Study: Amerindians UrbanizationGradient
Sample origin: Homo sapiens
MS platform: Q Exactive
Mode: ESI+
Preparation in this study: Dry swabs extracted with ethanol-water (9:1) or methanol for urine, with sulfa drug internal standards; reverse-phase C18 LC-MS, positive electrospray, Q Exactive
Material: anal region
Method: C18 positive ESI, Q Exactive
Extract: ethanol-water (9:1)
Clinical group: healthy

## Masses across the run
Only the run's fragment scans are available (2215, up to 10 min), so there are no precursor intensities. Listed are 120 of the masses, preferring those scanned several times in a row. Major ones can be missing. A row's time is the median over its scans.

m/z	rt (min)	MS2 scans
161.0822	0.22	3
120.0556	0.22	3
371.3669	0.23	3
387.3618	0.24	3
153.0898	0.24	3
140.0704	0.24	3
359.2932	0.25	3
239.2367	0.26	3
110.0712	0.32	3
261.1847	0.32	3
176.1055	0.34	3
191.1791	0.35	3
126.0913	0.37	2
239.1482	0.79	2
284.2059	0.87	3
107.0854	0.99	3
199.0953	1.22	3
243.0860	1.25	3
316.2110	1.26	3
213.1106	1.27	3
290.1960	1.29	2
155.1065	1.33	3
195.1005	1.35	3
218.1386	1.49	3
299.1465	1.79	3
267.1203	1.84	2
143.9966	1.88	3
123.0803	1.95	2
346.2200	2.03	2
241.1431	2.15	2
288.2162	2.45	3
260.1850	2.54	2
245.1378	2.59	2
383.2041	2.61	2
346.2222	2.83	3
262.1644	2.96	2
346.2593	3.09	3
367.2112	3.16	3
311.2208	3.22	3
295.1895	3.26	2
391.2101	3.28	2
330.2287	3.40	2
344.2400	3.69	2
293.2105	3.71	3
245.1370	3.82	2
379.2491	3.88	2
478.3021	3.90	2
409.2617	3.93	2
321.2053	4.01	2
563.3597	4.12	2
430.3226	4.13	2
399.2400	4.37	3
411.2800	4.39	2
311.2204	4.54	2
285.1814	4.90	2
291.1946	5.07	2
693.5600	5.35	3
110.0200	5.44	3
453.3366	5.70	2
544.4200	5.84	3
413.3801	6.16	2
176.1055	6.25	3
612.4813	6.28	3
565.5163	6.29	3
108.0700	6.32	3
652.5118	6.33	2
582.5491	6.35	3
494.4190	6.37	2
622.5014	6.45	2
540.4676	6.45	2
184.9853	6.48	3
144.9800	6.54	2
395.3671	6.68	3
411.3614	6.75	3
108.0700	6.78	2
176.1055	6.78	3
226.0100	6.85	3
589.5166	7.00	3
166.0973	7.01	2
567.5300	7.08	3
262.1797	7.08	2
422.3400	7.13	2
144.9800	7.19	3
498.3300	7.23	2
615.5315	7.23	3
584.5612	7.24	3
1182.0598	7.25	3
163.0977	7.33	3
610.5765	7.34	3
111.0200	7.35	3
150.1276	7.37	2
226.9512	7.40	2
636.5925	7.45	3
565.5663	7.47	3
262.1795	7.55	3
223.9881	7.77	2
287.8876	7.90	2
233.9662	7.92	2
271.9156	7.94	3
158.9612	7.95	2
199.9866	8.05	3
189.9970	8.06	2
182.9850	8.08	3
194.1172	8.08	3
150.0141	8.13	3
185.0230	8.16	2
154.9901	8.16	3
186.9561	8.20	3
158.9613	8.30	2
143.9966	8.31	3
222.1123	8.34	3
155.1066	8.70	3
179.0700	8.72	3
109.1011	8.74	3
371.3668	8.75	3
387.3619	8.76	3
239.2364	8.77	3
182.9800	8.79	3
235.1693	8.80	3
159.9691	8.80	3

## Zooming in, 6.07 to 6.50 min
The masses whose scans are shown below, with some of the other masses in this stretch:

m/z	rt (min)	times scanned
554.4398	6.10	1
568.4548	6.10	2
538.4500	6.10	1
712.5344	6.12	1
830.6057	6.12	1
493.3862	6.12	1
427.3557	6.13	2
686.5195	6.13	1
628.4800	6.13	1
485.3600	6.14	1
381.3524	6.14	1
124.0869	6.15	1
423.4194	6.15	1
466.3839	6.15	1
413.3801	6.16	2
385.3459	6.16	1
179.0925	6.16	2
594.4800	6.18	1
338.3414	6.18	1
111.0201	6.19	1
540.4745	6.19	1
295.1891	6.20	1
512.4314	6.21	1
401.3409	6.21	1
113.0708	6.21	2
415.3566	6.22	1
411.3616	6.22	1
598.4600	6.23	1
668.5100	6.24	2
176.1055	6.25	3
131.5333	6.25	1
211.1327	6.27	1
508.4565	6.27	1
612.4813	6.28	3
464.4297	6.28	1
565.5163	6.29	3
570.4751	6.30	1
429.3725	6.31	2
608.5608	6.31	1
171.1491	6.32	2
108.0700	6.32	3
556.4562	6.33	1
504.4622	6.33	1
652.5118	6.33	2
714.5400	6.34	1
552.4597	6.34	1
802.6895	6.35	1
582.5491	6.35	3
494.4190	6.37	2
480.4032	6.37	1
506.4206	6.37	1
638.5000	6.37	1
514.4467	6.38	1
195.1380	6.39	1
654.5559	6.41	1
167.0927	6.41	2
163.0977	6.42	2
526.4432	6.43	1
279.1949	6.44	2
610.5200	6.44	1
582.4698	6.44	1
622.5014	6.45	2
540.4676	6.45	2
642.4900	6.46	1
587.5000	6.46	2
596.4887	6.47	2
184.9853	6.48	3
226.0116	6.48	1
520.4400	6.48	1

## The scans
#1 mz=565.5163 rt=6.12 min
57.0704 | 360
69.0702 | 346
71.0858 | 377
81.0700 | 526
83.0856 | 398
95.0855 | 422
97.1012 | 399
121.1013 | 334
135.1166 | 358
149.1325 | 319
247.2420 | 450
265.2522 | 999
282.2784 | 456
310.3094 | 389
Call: Tentative composition C36H69O4+. This scan alone may not settle the call.
Peak assignments:
  m/z 265.2522 C18H33O+
  m/z 247.2420 C18H31+
  m/z 149.1325 C11H17+
  m/z 135.1166 C10H15+
  m/z 97.1012 C7H13+
  m/z 95.0855 C7H11+
  m/z 83.0856 C6H11+
  m/z 81.0700 C6H9+
  m/z 71.0858 C5H11+
  m/z 69.0702 C5H9+
  m/z 57.0704 C4H9+

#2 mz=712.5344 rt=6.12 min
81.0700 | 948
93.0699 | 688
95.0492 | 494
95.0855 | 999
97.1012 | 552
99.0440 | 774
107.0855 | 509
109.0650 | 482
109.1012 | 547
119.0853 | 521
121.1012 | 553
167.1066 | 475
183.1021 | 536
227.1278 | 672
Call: Tentative formulas, best first: C40H74NO9+, score 0.79. Top candidate: [M+H]+ of C40H73NO9. Under C40H74NO9+: assigned ions: 227.1278 C12H19O4+, 183.1021 C10H15O3+, 167.1066 C10H15O2+, 119.0853 C9H11+, 109.1012 C8H13+, 109.0650 C7H9O+, 107.0855 C8H11+, 99.0440 C5H7O2+, 97.1012 C7H13+, 95.0855 C7H11+, 95.0492 C6H7O+, 93.0699 C7H9+, 81.0700 C6H9+. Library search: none.

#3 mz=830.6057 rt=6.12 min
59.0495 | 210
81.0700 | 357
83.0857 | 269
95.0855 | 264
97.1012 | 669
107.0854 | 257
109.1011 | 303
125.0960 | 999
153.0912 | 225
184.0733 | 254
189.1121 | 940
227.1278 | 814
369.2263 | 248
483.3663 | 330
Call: Fragments with one fitting formula: 109.1011 C8H13+, 107.0854 C8H11+, 97.1012 C7H13+, 95.0855 C7H11+, 83.0857 C6H11+, 81.0700 C6H9+, 59.0495 C3H7O+. Formula: undetermined. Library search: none.

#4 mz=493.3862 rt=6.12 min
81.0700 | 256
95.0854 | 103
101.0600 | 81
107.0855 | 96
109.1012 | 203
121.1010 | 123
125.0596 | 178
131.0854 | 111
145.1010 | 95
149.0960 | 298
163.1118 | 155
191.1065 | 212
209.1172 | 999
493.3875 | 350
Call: Tentative formulas, best first: C30H53O5+, score 0.50. Under C30H53O5+: assigned ions: 209.1172 C12H17O3+, 191.1065 C12H15O2+, 163.1118 C11H15O+, 149.0960 C10H13O+, 145.1010 C11H13+, 131.0854 C10H11+, 125.0596 C7H9O2+, 109.1012 C8H13+, 107.0855 C8H11+, 101.0600 C5H9O2+, 95.0854 C7H11+, 81.0700 C6H9+. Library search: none.

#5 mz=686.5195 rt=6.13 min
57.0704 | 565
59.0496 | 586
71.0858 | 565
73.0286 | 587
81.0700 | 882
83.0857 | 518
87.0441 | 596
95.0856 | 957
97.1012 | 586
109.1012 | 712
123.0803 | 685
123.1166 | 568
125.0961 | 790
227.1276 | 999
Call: Tentative composition C38H72NO9+.
Peak assignments:
  m/z 227.1276 C12H19O4+
  m/z 123.1166 C9H15+
  m/z 109.1012 C8H13+
  m/z 97.1012 C7H13+
  m/z 95.0856 C7H11+
  m/z 87.0441 C4H7O2+
  m/z 83.0857 C6H11+
  m/z 81.0700 C6H9+
  m/z 73.0286 C3H5O2+
  m/z 71.0858 C5H11+
  m/z 59.0496 C3H7O+
  m/z 57.0704 C4H9+

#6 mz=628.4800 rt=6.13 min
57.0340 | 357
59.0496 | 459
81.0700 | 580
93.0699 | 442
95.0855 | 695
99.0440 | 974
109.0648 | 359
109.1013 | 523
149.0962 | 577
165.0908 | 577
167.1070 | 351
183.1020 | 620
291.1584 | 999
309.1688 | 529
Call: Tentative composition C35H66NO8+.
Peak assignments:
  m/z 309.1688 C17H25O5+
  m/z 291.1584 C17H23O4+
  m/z 183.1020 C10H15O3+
  m/z 167.1070 C10H15O2+
  m/z 165.0908 C10H13O2+
  m/z 149.0962 C10H13O+
  m/z 109.1013 C8H13+
  m/z 109.0648 C7H9O+
  m/z 99.0440 C5H7O2+
  m/z 95.0855 C7H11+
  m/z 93.0699 C7H9+
  m/z 81.0700 C6H9+
  m/z 59.0496 C3H7O+
  m/z 57.0340 C3H5O+

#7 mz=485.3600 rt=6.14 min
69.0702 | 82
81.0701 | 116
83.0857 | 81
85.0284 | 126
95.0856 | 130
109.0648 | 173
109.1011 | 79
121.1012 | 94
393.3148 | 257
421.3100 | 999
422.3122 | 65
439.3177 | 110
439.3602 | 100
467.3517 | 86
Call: Tentative composition C29H50NaO4+. This ion alone may not settle the call.
Peak assignments:
  m/z 467.3517 C29H48NaO3+ loss of H2O
  m/z 439.3177 C27H44NaO3+ loss of C2H6O
  m/z 109.1011 C8H13+
  m/z 109.0648 C7H9O+
  m/z 95.0856 C7H11+
  m/z 85.0284 C4H5O2+
  m/z 83.0857 C6H11+
  m/z 81.0701 C6H9+
  m/z 69.0702 C5H9+

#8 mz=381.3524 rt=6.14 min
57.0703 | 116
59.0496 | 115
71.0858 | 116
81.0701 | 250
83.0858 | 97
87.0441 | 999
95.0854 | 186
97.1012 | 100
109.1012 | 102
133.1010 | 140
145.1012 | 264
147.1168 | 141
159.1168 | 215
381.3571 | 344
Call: Likely formula C28H48O2 ([M+H-2H2O]+, ion C28H45+). This scan alone may not settle the call.
Peak assignments:
  m/z 159.1168 C12H15+
  m/z 147.1168 C11H15+
  m/z 145.1012 C11H13+
  m/z 109.1012 C8H13+
  m/z 97.1012 C7H13+
  m/z 95.0854 C7H11+
  m/z 83.0858 C6H11+
  m/z 81.0701 C6H9+
  m/z 71.0858 C5H11+
  m/z 57.0703 C4H9+

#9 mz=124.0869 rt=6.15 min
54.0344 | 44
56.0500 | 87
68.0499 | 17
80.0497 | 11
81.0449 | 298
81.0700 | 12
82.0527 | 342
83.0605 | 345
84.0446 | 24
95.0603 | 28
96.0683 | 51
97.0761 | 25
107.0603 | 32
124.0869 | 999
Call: Composition C6H10N3+; not identified further.
Peak assignments:
  m/z 124.0869 precursor
  m/z 107.0603 C6H7N2+ loss of NH3
  m/z 97.0761 C5H9N2+ loss of HCN
  m/z 95.0603 C5H7N2+ loss of CH3N
  m/z 83.0605 C4H7N2+ loss of C2H3N
  m/z 81.0449 C4H5N2+ loss of C2H5N
  m/z 68.0499 C4H6N+ loss of C2H4N2
  m/z 56.0500 C3H6N+ loss of C3H4N2
  m/z 54.0344 C3H4N+ loss of C3H6N2

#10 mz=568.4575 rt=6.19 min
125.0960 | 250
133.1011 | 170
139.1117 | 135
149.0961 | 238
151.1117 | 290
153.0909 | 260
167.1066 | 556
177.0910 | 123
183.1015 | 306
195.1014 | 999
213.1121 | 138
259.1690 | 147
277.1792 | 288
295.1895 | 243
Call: Likely formula C33H58O6 ([M+NH4]+, ion C33H62NO6+).
Peak assignments:
  m/z 295.1895 C17H27O4+
  m/z 277.1792 C17H25O3+
  m/z 259.1690 C17H23O2+
  m/z 213.1121 C11H17O4+
  m/z 195.1014 C11H15O3+
  m/z 183.1015 C10H15O3+
  m/z 177.0910 C11H13O2+
  m/z 167.1066 C10H15O2+
  m/z 153.0909 C9H13O2+
  m/z 151.1117 C10H15O+
  m/z 149.0961 C10H13O+
  m/z 139.1117 C9H15O+

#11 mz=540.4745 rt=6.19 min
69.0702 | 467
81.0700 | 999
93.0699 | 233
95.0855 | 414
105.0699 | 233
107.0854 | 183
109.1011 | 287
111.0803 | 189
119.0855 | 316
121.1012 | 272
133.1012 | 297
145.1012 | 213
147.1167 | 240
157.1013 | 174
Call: Level 3: related to the [M+NH4]+ ion of Ergosterol Acetate, CC(=O)OC1CCC2(C)C(=CC=C3C2CCC2(C)C3CCC2C(C)C=CC(C)C(C)C)C1(C)C, with +C4H8 (+56.0626 Da). (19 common, 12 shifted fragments) Ion C36H62NO2+, neutral C36H58O2. The scaffold is a hypothesis.
Peak assignments:
  m/z 157.1013 C12H13+
  m/z 147.1167 C11H15+
  m/z 145.1012 C11H13+
  m/z 119.0855 C9H11+
  m/z 111.0803 C7H11O+
  m/z 109.1011 C8H13+
  m/z 107.0854 C8H11+
  m/z 105.0699 C8H9+
  m/z 95.0855 C7H11+
  m/z 93.0699 C7H9+
  m/z 81.0700 C6H9+
  m/z 69.0702 C5H9+

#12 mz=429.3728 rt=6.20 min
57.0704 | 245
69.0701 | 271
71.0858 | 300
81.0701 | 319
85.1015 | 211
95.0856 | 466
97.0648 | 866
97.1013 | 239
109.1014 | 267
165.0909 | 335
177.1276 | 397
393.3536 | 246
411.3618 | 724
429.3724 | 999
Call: Likely formula C29H48O2 ([M+H]+, ion C29H49O2+). Likely class: Steroids and steroid derivatives.
Peak assignments:
  m/z 429.3724 precursor
  m/z 411.3618 C29H47O+ loss of H2O
  m/z 393.3536 C29H45+ loss of 2 H2O
  m/z 177.1276 C12H17O+
  m/z 165.0909 C10H13O2+
  m/z 109.1014 C8H13+
  m/z 97.1013 C7H13+
  m/z 97.0648 C6H9O+
  m/z 95.0856 C7H11+
  m/z 85.1015 C6H13+
  m/z 81.0701 C6H9+
  m/z 71.0858 C5H11+
  m/z 69.0701 C5H9+
  m/z 57.0704 C4H9+

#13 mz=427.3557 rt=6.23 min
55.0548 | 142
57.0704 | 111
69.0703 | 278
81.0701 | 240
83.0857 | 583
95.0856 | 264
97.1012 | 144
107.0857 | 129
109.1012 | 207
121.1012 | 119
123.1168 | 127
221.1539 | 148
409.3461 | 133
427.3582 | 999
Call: Likely formula C29H46O2 ([M+H]+, ion C29H47O2+).
Peak assignments:
  m/z 427.3582 precursor
  m/z 409.3461 C29H45O+ loss of H2O
  m/z 221.1539 C14H21O2+
  m/z 123.1168 C9H15+
  m/z 109.1012 C8H13+
  m/z 107.0857 C8H11+
  m/z 97.1012 C7H13+
  m/z 95.0856 C7H11+
  m/z 83.0857 C6H11+
  m/z 81.0701 C6H9+
  m/z 69.0703 C5H9+
  m/z 57.0704 C4H9+
  m/z 55.0548 C4H7+
Candidates for C29H46O2 [M+H]+, with the chance of each:
  6-Hydroxystigmasta-4,22-dien-3-one, CCC(C=CC(C)C1CCC2C3CC(O)C4=CC(=O)CCC4(C)C3CCC12C)C(C)C 10%
  7-Oxostigmasterol, CCC(C=CC(C)C1CCC2C3C(=O)C=C4CC(O)CCC4(C)C3CCC12C)C(C)C 10%
  CCC(C=CC(C)C1CCC2C3CC(=O)C4CC5OC5CC4(C)C3CCC12C)C(C)C 7%
  CCC(C=CC(C)C1CCC2C3CC=C4CC(O)CC(=O)C4(C)C3CCC12C)C(C)C 4%
  none of these 69%

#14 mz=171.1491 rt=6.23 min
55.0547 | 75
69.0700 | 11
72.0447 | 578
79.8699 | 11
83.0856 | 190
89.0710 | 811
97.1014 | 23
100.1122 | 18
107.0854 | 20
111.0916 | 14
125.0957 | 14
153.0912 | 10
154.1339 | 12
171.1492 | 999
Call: Likely formula C9H18N2O ([M+H]+, ion C9H19N2O+).
Peak assignments:
  m/z 171.1492 precursor
  m/z 89.0710 C3H9N2O+ loss of C6H10
  m/z 83.0856 C6H11+ loss of C3H8N2O
  m/z 72.0447 C3H6NO+ loss of C6H13N
  m/z 55.0547 C4H7+
Candidates for C9H18N2O [M+H]+, with the chance of each:
  3-Cyclohexyl-1,1-dimethylurea, CN(C)C(=O)NC1CCCCC1 28%
  none of these 72%

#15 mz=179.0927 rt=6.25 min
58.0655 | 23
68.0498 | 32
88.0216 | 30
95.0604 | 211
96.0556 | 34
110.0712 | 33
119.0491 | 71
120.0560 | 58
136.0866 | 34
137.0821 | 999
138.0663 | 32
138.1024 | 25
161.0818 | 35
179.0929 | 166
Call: Composition C8H11N4O+; not identified further.
Peak assignments:
  m/z 179.0929 precursor
  m/z 137.0821 C6H9N4+ loss of C2H2O
  m/z 120.0560 C6H6N3+ loss of C2H5NO
  m/z 95.0604 C5H7N2+ loss of C3H4N2O

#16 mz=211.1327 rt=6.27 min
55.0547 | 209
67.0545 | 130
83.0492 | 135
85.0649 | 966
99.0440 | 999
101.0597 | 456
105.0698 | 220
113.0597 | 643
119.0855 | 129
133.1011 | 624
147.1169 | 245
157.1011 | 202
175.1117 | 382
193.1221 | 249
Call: Composition C12H19O3+; not identified further.
Peak assignments:
  m/z 193.1221 C12H17O2+ loss of H2O
  m/z 175.1117 C12H15O+ loss of 2 H2O
  m/z 157.1011 C12H13+ loss of 3 H2O
  m/z 147.1169 C11H15+ loss of CH2O2 + H2O
  m/z 119.0855 C9H11+ loss of C3H8O3
  m/z 113.0597 C6H9O2+ loss of C6H10O
  m/z 105.0698 C8H9+
  m/z 101.0597 C5H9O2+
  m/z 99.0440 C5H7O2+
  m/z 85.0649 C5H9O+
  m/z 83.0492 C5H7O+
  m/z 67.0545 C5H7+
  m/z 55.0547 C4H7+

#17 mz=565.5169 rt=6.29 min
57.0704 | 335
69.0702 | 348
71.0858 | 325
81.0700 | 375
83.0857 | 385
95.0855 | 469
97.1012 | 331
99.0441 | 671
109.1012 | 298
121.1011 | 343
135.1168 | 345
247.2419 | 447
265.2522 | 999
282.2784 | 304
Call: Composition C36H69O4+; not identified further. Likely class: Fatty Acyls.
Peak assignments:
  m/z 265.2522 C18H33O+
  m/z 247.2419 C18H31+
  m/z 135.1168 C10H15+
  m/z 109.1012 C8H13+
  m/z 99.0441 C5H7O2+
  m/z 97.1012 C7H13+
  m/z 95.0855 C7H11+
  m/z 83.0857 C6H11+
  m/z 81.0700 C6H9+
  m/z 71.0858 C5H11+
  m/z 69.0702 C5H9+
  m/z 57.0704 C4H9+

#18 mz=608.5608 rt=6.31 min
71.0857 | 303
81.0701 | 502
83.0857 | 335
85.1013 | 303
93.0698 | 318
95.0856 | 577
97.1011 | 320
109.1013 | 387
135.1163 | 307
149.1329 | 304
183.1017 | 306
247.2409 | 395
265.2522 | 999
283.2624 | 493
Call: Tentative composition C38H74NO4+. This ion alone may not settle the call.
Peak assignments:
  m/z 283.2624 C18H35O2+
  m/z 265.2522 C18H33O+
  m/z 247.2409 C18H31+
  m/z 183.1017 C10H15O3+
  m/z 149.1329 C11H17+
  m/z 135.1163 C10H15+
  m/z 109.1013 C8H13+
  m/z 97.1011 C7H13+
  m/z 95.0856 C7H11+
  m/z 93.0698 C7H9+
  m/z 85.1013 C6H13+
  m/z 83.0857 C6H11+
  m/z 81.0701 C6H9+
  m/z 71.0857 C5H11+

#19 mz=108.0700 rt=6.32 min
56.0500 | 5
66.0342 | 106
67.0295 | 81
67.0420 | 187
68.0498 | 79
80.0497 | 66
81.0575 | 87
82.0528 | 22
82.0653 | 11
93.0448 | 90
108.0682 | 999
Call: Fragments with one fitting formula: 93.0448 C5H5N2+, 80.0497 C5H6N+, 68.0498 C4H6N+, 67.0295 C3H3N2+, 66.0342 C4H4N+. Formula: undetermined. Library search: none.

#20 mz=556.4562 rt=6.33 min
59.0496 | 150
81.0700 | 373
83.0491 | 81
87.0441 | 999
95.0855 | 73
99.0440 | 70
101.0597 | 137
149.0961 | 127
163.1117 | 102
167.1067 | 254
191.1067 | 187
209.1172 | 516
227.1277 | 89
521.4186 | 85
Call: Likely formula C32H58O6 ([M+NH4]+, ion C32H62NO6+).
Peak assignments:
  m/z 521.4186 C32H57O5+ loss of H2O + NH3
  m/z 227.1277 C12H19O4+
  m/z 209.1172 C12H17O3+
  m/z 191.1067 C12H15O2+
  m/z 167.1067 C10H15O2+
  m/z 163.1117 C11H15O+
  m/z 149.0961 C10H13O+
  m/z 101.0597 C5H9O2+
  m/z 99.0440 C5H7O2+
  m/z 95.0855 C7H11+
  m/z 87.0441 C4H7O2+
  m/z 83.0491 C5H7O+
  m/z 81.0700 C6H9+
  m/z 59.0496 C3H7O+

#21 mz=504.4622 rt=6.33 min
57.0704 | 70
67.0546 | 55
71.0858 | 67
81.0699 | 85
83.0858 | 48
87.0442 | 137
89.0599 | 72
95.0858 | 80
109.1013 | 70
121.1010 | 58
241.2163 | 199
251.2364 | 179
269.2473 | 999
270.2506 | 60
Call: Tentative formulas, best first: C29H62NO5+, score 0.78. Top candidate: [M+NH4]+ of C29H58O5. Under C29H62NO5+: peaks explained: 269.2473 C17H33O2+, 251.2364 C17H31O+, 241.2163 C15H29O2+, 109.1013 C8H13+, 95.0858 C7H11+, 87.0442 C4H7O2+, 83.0858 C6H11+, 81.0699 C6H9+, 71.0858 C5H11+, 67.0546 C5H7+, 57.0704 C4H9+. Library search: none.

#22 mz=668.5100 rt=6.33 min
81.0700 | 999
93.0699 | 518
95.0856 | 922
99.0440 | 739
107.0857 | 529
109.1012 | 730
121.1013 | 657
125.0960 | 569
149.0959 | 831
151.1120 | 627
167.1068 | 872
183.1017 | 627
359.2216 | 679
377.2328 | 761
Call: Tentative composition C38H70NO8+.
Peak assignments:
  m/z 359.2216 C22H31O4+
  m/z 183.1017 C10H15O3+
  m/z 167.1068 C10H15O2+
  m/z 151.1120 C10H15O+
  m/z 149.0959 C10H13O+
  m/z 109.1012 C8H13+
  m/z 107.0857 C8H11+
  m/z 99.0440 C5H7O2+
  m/z 95.0856 C7H11+
  m/z 93.0699 C7H9+
  m/z 81.0700 C6H9+

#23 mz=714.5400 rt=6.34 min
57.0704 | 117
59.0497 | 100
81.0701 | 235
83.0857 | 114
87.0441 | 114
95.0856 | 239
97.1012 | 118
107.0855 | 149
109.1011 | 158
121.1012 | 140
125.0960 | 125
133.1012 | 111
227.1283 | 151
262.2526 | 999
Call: Tentative formulas, best first: C40H77NO7P+, score 0.51. Top candidate: [M+H]+ of C40H76NO7P. Under C40H77NO7P+: fragment formulas: 262.2526 C18H32N+, 227.1283 C12H19O4+, 109.1011 C8H13+, 107.0855 C8H11+, 97.1012 C7H13+, 95.0856 C7H11+, 87.0441 C4H7O2+, 83.0857 C6H11+, 81.0701 C6H9+, 59.0497 C3H7O+, 57.0704 C4H9+. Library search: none.

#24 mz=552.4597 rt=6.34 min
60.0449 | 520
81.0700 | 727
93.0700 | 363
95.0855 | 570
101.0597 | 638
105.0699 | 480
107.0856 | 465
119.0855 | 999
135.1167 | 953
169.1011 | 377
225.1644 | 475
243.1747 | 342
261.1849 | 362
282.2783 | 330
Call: Fragments with one fitting formula: 169.1011 C13H13+, 135.1167 C10H15+, 119.0855 C9H11+, 107.0856 C8H11+, 105.0699 C8H9+, 95.0855 C7H11+, 93.0700 C7H9+, 81.0700 C6H9+, 60.0449 C2H6NO+. Tentative formulas, best first: C33H62NO5+, score 0.47. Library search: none.

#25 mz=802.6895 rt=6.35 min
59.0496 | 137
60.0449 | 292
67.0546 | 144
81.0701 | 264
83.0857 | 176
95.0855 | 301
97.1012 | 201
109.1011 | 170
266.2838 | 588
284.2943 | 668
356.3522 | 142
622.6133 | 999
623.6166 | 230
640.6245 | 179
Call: Fragments with one fitting formula: 109.1011 C8H13+, 97.1012 C7H13+, 95.0855 C7H11+, 83.0857 C6H11+, 81.0701 C6H9+, 67.0546 C5H7+, 60.0449 C2H6NO+, 59.0496 C3H7O+. Formula: undetermined. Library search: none.

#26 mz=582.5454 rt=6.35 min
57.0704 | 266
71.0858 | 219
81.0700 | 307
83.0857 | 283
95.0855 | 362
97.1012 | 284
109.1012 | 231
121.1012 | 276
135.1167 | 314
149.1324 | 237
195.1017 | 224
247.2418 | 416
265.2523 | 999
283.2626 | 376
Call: Tentatively 7-[(Z)-icos-11-enoyl]oxyhexadecanoic acid, CCCCCCCCC=CCCCCCCCCCC(=O)OC(CCCCCCCCC)CCCCCC(=O)O or a related isomer (C36H68O4, [M+NH4]+).
Peak assignments:
  m/z 283.2626 C18H35O2+
  m/z 265.2523 C18H33O+
  m/z 247.2418 C18H31+
  m/z 195.1017 C11H15O3+
  m/z 149.1324 C11H17+
  m/z 135.1167 C10H15+
  m/z 109.1012 C8H13+
  m/z 97.1012 C7H13+
  m/z 95.0855 C7H11+
  m/z 83.0857 C6H11+
  m/z 81.0700 C6H9+
  m/z 71.0858 C5H11+
  m/z 57.0704 C4H9+

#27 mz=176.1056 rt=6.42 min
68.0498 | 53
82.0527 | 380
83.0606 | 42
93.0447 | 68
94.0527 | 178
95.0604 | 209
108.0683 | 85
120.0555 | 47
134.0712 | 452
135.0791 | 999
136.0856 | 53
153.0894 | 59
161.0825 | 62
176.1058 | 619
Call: Tentative composition C9H15NNaO+. This ion alone may not settle the call.

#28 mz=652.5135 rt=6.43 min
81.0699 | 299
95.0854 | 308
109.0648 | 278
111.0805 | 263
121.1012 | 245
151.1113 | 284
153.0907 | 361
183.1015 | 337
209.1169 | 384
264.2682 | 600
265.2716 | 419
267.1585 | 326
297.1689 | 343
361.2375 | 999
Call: Tentative composition C38H70NO7+.
Peak assignments:
  m/z 297.1689 C16H25O5+
  m/z 267.1585 C15H23O4+
  m/z 264.2682 C18H34N+
  m/z 209.1169 C12H17O3+
  m/z 183.1015 C10H15O3+
  m/z 153.0907 C9H13O2+
  m/z 151.1113 C10H15O+
  m/z 111.0805 C7H11O+
  m/z 109.0648 C7H9O+
  m/z 95.0854 C7H11+
  m/z 81.0699 C6H9+

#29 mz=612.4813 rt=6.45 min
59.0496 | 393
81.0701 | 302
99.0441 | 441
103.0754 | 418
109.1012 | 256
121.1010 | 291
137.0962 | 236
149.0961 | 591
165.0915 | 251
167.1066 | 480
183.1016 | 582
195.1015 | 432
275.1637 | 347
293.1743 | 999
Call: Tentative composition C35H66NO7+.
Peak assignments:
  m/z 293.1743 C17H25O4+
  m/z 275.1637 C17H23O3+
  m/z 195.1015 C11H15O3+
  m/z 183.1016 C10H15O3+
  m/z 167.1066 C10H15O2+
  m/z 165.0915 C10H13O2+
  m/z 149.0961 C10H13O+
  m/z 137.0962 C9H13O+
  m/z 109.1012 C8H13+
  m/z 103.0754 C5H11O2+
  m/z 99.0441 C5H7O2+
  m/z 81.0701 C6H9+
  m/z 59.0496 C3H7O+

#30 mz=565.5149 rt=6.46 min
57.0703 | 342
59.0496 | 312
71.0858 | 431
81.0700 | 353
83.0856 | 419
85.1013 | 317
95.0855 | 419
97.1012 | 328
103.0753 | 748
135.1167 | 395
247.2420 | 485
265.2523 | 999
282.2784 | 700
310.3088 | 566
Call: Tentative composition C36H69O4+. This scan alone may not settle the call.
Peak assignments:
  m/z 265.2523 C18H33O+
  m/z 247.2420 C18H31+
  m/z 135.1167 C10H15+
  m/z 103.0753 C5H11O2+
  m/z 97.1012 C7H13+
  m/z 95.0855 C7H11+
  m/z 85.1013 C6H13+
  m/z 83.0856 C6H11+
  m/z 81.0700 C6H9+
  m/z 71.0858 C5H11+
  m/z 59.0496 C3H7O+
  m/z 57.0703 C4H9+

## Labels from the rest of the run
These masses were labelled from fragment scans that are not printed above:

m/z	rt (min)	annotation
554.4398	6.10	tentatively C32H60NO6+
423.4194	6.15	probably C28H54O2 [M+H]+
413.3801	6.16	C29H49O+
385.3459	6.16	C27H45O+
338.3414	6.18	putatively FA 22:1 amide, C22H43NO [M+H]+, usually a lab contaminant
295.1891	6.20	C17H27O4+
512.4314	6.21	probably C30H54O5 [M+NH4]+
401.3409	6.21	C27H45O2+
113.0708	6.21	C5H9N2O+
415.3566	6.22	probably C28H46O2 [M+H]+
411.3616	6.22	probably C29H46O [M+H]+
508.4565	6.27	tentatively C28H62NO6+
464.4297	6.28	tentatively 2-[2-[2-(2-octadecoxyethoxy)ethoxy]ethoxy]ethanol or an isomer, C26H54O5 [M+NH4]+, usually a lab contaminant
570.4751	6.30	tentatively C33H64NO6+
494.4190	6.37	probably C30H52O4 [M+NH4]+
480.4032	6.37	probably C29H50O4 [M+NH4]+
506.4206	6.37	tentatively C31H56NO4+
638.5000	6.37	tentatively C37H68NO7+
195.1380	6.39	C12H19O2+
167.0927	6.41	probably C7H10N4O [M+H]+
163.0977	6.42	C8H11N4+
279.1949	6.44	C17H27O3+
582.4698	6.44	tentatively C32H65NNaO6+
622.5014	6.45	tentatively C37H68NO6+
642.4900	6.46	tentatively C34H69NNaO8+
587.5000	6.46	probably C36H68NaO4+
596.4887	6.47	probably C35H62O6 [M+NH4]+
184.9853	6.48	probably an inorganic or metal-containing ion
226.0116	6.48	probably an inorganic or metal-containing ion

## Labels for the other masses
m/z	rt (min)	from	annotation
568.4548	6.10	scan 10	probably C33H58O6 [M+NH4]+
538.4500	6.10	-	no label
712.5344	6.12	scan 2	no label
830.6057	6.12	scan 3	no label
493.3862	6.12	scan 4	no label
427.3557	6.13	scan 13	probably C29H46O2 [M+H]+
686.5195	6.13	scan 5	tentatively C38H72NO9+
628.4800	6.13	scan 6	tentatively C35H66NO8+
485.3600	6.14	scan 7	tentatively C29H50NaO4+
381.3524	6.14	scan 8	probably C28H48O2 [M+H-2H2O]+
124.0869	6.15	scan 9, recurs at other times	C6H10N3+ (perhaps background, or a peak's tail)
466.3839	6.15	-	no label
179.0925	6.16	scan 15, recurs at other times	C8H11N4O+ (perhaps background, or a peak's tail)
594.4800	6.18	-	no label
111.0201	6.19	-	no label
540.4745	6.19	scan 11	probably C36H58O2 [M+NH4]+
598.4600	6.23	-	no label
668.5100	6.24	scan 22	tentatively C38H70NO8+
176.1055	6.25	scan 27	tentatively C9H15NNaO+
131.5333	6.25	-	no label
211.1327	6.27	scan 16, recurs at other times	C12H19O3+ (perhaps background, or a peak's tail)
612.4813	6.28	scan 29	tentatively C35H66NO7+
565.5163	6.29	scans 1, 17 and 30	tentatively C36H69O4+
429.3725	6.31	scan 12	probably C29H48O2 [M+H]+
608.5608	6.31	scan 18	tentatively C38H74NO4+
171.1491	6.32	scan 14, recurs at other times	probably C9H18N2O [M+H]+ (perhaps background, or a peak's tail)
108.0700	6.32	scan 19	no label
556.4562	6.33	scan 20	probably C32H58O6 [M+NH4]+
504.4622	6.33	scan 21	no label
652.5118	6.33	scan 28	tentatively C38H70NO7+
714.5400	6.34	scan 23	no label
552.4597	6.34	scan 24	no label
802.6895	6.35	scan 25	no label
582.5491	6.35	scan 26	tentatively 7-[(Z)-icos-11-enoyl]oxyhexadecanoic acid or an isomer, C36H68O4 [M+NH4]+
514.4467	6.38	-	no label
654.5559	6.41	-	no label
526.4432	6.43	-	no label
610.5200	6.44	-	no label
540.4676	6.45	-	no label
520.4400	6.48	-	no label